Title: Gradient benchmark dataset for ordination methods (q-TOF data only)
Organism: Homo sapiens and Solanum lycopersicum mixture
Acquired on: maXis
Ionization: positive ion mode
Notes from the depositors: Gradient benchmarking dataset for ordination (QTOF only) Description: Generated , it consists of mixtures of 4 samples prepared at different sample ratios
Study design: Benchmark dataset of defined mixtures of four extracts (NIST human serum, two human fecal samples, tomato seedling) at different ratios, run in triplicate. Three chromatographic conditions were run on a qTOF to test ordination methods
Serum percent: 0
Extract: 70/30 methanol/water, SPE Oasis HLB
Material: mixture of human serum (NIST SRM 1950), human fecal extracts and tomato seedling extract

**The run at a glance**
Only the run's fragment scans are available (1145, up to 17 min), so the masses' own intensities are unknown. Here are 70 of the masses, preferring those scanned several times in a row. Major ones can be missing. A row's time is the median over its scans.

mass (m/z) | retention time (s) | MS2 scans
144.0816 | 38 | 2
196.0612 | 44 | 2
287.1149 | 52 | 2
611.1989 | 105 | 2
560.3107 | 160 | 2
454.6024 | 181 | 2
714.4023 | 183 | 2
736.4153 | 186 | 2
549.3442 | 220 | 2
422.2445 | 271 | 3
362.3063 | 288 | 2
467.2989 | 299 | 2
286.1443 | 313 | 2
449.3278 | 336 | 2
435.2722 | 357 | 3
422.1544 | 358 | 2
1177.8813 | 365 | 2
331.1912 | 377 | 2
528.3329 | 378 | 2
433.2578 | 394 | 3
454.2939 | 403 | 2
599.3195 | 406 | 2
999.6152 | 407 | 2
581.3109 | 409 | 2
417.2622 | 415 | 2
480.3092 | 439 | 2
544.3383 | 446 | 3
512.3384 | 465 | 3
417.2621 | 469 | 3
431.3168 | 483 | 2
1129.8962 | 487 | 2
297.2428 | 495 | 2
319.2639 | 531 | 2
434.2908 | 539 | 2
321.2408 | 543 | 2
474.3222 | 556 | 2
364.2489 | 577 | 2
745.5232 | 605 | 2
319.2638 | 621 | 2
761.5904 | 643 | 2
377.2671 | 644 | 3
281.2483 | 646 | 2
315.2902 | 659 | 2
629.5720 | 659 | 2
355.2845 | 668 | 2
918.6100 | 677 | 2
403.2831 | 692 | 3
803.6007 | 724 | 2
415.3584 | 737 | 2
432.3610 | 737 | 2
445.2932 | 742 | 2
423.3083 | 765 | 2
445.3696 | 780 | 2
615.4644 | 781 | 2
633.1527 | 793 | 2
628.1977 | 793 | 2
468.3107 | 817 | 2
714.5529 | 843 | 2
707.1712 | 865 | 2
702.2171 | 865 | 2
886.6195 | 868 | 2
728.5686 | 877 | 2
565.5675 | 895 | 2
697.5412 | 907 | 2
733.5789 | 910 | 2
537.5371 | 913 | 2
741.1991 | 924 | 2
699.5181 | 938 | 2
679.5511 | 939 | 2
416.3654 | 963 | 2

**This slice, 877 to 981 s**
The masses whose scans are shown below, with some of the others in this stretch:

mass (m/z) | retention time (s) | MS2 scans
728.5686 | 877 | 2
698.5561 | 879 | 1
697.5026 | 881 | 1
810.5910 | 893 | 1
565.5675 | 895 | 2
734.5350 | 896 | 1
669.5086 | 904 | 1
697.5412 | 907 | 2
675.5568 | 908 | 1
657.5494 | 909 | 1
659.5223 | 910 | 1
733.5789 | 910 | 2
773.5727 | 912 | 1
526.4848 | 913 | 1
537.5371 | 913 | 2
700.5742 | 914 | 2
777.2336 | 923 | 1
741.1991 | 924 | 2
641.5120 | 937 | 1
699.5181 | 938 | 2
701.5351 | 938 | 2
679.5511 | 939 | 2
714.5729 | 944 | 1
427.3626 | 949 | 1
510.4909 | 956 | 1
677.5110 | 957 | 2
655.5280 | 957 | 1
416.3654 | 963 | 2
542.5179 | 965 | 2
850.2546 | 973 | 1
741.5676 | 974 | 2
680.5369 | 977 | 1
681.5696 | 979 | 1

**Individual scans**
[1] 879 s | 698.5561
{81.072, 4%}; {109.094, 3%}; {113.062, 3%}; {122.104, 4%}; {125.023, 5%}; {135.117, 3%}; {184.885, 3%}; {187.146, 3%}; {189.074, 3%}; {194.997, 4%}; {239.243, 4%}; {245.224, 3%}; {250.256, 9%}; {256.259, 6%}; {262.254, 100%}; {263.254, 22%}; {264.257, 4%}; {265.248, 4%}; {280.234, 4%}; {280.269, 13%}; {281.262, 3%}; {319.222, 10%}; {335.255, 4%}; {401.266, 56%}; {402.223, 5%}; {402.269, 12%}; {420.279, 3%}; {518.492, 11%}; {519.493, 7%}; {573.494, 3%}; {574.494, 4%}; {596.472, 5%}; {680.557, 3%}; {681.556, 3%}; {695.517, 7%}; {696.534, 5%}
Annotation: [M+H]+ of HexCer 34:2;O2, C40H75NO8. Confidence 0.91.
Assigned peaks:
- 125.023 = C6H5O3+
- 262.254 = C18H32N+
- 518.492 = C34H64NO2+
- 519.493 = C38H63+

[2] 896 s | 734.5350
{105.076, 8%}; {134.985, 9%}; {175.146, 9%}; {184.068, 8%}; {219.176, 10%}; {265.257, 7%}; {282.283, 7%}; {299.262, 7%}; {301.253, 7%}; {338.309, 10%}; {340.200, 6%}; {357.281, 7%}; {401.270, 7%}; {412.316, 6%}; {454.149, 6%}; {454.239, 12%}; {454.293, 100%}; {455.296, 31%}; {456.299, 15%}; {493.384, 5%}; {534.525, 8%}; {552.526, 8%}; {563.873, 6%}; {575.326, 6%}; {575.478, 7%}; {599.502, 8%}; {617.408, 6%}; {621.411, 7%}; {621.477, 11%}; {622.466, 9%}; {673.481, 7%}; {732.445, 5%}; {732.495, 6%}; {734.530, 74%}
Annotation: Tentative composition C44H73NNaO6+. Another ion of the same compound would help confirm this. Confidence 0.84.
Assigned peaks:
- 301.253 = C21H33O+
- 401.270 = C25H37O4+
- 454.293 = C26H41NNaO4+
- 534.525 = C35H68NO2+
- 621.411 = C37H58NaO6+
- 621.477 = C40H63NO4+•
- 673.481 = C42H66NaO5+ loss of C2H7NO
- 734.530 = C44H73NNaO6+ precursor

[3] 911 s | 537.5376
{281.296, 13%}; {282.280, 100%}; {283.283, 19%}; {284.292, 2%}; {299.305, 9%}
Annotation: Tentatively N-[2-(hexadecanoylamino)ethyl]hexadecanamide, CCCCCCCCCCCCCCCC(=O)NCCNC(=O)CCCCCCCCCCCCCCC or a related isomer (C34H68N2O2, [M+H]+). Confidence 0.51. Class: Fatty Acyls.
Assigned peaks:
- 281.296 = C18H37N2+
- 282.280 = C18H36NO+
- 299.305 = C18H39N2O+
Possible structures for C34H68N2O2 [M+H]+ (probability):
- N-[2-(hexadecanoylamino)ethyl]hexadecanamide, CCCCCCCCCCCCCCCC(=O)NCCNC(=O)CCCCCCCCCCCCCCC: 0.50
- not listed: 0.50

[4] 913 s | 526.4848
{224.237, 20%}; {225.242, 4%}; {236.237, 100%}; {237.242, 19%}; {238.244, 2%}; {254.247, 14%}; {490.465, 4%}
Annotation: Composition C32H64NO4+; not identified further. Confidence 1.00.
Assigned peaks:
- 224.237 = C15H30N+
- 236.237 = C16H30N+

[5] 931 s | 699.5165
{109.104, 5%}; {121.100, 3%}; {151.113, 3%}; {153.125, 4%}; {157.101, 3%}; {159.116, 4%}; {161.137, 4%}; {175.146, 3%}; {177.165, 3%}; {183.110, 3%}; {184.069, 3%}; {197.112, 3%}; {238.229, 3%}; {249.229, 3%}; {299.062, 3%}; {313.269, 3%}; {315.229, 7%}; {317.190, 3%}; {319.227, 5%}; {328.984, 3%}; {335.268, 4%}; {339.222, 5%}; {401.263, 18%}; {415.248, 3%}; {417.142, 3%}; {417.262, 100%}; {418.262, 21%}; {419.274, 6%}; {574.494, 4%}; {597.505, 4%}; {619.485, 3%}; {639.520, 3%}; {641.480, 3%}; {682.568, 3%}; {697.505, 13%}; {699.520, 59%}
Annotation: Tentative composition C41H72NaO7+. A better scan would help confirm this. Confidence 0.76.
Assigned peaks:
- 315.229 = C19H32NaO2+
- 319.227 = C20H31O3+
- 699.520 = C41H72NaO7+ precursor

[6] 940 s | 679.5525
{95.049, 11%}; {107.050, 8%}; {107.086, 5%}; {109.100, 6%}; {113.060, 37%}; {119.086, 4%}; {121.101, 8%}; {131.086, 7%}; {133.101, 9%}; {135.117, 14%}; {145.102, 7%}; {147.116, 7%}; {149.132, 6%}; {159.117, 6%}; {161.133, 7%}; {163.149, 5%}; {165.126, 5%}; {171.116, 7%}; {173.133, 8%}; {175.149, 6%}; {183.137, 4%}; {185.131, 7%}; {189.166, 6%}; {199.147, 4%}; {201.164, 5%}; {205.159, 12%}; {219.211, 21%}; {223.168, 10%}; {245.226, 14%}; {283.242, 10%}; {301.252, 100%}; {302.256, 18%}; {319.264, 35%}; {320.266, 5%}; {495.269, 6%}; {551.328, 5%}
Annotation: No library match. Candidate ion formulas, none certain: C42H71N4O3+, score 0.11. Small ions: 173.133 C13H17+, 161.133 C12H17+, 159.117 C12H15+, 145.102 C11H13+, 135.117 C10H15+, 133.101 C10H13+, 131.086 C10H11+, 121.101 C9H13+, 113.060 C6H9O2+, 107.050 C7H7O+, 95.049 C6H7O+.

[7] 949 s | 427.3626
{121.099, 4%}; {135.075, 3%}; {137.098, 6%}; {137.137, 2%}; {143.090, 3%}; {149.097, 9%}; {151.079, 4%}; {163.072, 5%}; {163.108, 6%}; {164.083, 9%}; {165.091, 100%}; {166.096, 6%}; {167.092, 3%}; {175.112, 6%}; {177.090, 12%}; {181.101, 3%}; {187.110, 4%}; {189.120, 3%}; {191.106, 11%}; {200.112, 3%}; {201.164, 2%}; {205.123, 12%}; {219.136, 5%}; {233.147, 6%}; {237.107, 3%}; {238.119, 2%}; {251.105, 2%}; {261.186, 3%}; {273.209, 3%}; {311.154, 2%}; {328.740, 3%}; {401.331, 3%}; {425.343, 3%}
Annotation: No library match. No confident formula. Small ions: 163.108 C6H15N2O3+, 149.097 C10H13O+.

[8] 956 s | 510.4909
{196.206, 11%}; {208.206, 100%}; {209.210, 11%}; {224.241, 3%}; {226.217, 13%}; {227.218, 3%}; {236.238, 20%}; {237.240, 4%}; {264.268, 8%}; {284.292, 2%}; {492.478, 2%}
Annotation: Likely the lipid Cer 32:1;O2 (C32H63NO3, [M+H]+). Confidence 0.74.
Assigned peaks:
- 196.206 = C13H26N+
- 208.206 = C14H26N+
- 226.217 = C14H28NO+
- 236.238 = C16H30N+
- 264.268 = C18H34N+

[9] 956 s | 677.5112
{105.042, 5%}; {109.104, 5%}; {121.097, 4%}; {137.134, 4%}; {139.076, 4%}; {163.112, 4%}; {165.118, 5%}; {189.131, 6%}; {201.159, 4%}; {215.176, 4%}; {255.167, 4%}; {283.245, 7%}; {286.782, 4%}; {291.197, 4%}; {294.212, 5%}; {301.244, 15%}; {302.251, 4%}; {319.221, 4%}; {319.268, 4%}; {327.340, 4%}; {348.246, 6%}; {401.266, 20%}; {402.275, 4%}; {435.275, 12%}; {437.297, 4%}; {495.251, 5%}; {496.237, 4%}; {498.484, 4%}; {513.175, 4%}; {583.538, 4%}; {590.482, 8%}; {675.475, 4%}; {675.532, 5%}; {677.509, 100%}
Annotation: Composition C37H70N2NaO7+; not identified further. A better scan would help confirm this.

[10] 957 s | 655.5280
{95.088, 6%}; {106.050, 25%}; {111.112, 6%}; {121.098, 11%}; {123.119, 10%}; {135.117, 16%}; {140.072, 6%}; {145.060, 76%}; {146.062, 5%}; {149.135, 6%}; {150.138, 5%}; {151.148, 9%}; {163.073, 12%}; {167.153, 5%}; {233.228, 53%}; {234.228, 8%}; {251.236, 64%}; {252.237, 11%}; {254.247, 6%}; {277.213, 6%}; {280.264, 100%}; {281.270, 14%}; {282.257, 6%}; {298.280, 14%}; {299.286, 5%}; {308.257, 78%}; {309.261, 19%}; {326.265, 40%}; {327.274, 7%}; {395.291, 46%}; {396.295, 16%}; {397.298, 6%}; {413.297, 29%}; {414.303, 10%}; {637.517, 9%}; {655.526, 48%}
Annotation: Tentatively CC(C)CCCCCCCCCCCC(=O)OC(CCCCCCCCCCCC(C)C)CC(=O)NCC(=O)NC(CO)C(=O)O or a related isomer (C37H70N2O7, [M+H]+). Confidence 0.52. Class: Carboxylic acids and derivatives.
Assigned peaks:
- 106.050 = C3H8NO3+
- 121.098 = C4H13N2O2+
- 135.117 = C10H15+
- 140.072 = C7H10NO2+
- 145.060 = C5H9N2O3+
- 151.148 = C11H19+
- 251.236 = C17H31O+
- 277.213 = C13H29N2O4+
- 280.264 = C18H34NO+
- 395.291 = C22H39N2O4+
- 637.517 = C37H69N2O6+ loss of H2O
- 655.526 = C37H71N2O7+ precursor
Possible structures for C37H70N2O7 [M+H]+ (probability):
- CC(C)CCCCCCCCCCCC(=O)OC(CCCCCCCCCCCC(C)C)CC(=O)NCC(=O)NC(CO)C(=O)O: 0.38
- NAGlySer 15:0/17:0, CCCCCCCCCCCCCCC(=O)OC(CCCCCCCC)CCCCCCCC(=O)NCC(=O)NC(CO)C(=O)O: 0.05
- not listed: 0.57

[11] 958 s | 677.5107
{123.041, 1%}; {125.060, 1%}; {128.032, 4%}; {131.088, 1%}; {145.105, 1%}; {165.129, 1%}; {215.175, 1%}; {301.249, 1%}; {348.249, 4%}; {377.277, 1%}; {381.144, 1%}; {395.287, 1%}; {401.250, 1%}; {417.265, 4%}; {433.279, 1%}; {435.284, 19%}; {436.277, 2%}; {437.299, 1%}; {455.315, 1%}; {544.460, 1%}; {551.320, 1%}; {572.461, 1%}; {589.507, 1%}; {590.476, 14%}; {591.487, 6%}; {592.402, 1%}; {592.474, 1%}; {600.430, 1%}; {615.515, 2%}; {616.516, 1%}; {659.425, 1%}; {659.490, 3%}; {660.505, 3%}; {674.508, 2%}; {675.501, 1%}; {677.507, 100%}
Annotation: Appears at about the same time as scan 10, and together they fit one molecule, C37H70N2O7, as [M+H]+ there and [M+Na]+ here. The ion is then C37H70N2NaO7+.
Assigned peaks:
- 125.060 = C7H9O2+
- 128.032 = C3H7NNaO3+
- 215.175 = C11H23N2O2+
- 377.277 = C20H38N2NaO3+
- 395.287 = C20H40N2NaO4+
- 401.250 = C19H38NaO7+
- 435.284 = C22H40N2NaO5+
- 437.299 = C22H42N2NaO5+
- 660.505 = C37H69N2NaO6+•
Possible structures for C37H70N2O7 [M+Na]+ (probability):
- CC(C)CCCCCCCCCCCC(=O)OC(CCCCCCCCCCCC(C)C)CC(=O)NCC(=O)NC(CO)C(=O)O: 0.48
- NAGlySer 15:0/17:0, CCCCCCCCCCCCCCC(=O)OC(CCCCCCCC)CCCCCCCC(=O)NCC(=O)NC(CO)C(=O)O: 0.07
- CCCC(C)CCCCCCCCCC(CC(=O)NCC(=O)NC(CO)C(=O)O)OC(=O)CCCCCCCCCCCC(C)C: 0.05
- not listed: 0.40

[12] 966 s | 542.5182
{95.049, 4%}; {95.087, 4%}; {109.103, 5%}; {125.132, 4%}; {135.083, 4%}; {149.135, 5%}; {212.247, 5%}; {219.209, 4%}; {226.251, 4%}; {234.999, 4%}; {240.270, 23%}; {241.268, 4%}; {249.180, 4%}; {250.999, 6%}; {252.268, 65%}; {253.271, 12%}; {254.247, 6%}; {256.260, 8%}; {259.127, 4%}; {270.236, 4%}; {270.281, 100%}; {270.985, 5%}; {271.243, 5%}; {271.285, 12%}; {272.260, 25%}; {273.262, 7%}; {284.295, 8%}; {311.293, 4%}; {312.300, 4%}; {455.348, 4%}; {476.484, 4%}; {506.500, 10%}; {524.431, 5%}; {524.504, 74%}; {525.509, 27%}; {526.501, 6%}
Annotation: Composition C33H68NO4+; not identified further.

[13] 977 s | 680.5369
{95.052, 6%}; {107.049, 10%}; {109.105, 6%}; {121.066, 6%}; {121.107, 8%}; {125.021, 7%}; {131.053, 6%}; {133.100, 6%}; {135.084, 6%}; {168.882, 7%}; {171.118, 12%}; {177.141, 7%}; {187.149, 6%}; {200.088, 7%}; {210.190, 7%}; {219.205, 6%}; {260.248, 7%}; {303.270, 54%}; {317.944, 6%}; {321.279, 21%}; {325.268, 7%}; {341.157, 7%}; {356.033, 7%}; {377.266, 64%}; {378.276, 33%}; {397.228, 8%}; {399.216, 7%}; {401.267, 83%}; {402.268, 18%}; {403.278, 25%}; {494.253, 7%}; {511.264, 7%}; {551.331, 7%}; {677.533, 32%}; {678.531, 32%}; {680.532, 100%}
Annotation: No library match. No confident formula. Small ions: 171.118 C13H15+, 107.049 C7H7O+.

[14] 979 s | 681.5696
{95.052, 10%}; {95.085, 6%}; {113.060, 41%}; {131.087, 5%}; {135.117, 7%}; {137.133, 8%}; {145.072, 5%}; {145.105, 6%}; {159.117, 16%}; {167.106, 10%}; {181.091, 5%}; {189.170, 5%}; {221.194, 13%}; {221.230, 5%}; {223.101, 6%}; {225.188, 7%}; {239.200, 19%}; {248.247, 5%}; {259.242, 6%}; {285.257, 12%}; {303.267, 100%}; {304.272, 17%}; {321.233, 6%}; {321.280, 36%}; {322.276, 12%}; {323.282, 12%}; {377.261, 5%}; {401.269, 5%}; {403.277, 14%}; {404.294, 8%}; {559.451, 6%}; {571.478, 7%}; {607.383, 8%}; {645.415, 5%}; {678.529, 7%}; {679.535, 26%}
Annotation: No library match. No confident formula. Small ions: 159.117 C12H15+, 137.133 C10H17+, 135.117 C10H15+, 113.060 C6H9O2+.

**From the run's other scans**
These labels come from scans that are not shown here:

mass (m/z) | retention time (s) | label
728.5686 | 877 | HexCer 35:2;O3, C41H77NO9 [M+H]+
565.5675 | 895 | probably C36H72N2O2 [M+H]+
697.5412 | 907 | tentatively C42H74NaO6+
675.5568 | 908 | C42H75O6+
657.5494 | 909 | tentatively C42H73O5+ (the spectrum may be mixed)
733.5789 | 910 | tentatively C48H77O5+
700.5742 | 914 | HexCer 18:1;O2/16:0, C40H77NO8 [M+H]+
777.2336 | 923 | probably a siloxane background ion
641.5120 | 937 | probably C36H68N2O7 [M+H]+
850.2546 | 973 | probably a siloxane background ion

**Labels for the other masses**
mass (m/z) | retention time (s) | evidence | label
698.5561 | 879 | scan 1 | HexCer 34:2;O2, C40H75NO8 [M+H]+
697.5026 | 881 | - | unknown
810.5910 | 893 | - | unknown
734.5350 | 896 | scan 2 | tentatively C44H73NNaO6+
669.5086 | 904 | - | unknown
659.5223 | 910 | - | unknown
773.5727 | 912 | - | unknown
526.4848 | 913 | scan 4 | C32H64NO4+
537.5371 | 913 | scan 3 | tentatively N-[2-(hexadecanoylamino)ethyl]hexadecanamide or an isomer, C34H68N2O2 [M+H]+, usually a lab contaminant
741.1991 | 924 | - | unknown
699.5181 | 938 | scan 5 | tentatively C41H72NaO7+
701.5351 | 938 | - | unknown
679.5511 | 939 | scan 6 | unknown
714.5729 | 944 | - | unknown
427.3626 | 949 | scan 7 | unknown
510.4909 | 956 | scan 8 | likely Cer 32:1;O2, C32H63NO3 [M+H]+
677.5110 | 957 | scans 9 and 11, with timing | probably [M+Na]+ of the molecule that gives 655.5280 (C37H70N2O7)
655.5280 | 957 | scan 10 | tentatively CC(C)CCCCCCCCCCCC(=O)OC(CCCCCCCCCCCC(C)C)CC(=O)NCC(=O)NC(CO)C(=O)O or an isomer, C37H70N2O7 [M+H]+
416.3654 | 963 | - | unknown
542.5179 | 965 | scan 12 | probably C33H68NO4+
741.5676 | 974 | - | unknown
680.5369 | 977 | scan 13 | unknown
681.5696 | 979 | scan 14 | unknown

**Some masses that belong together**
- At 957 s, 2 masses probably come from one molecule, tentatively CC(C)CCCCCCCCCCCC(=O)OC(CCCCCCCCCCCC(C)C)CC(=O)NCC(=O)NC(CO)C(=O)O or an isomer (C37H70N2O7): 655.5280 [M+H]+ and 677.5110 [M+Na]+.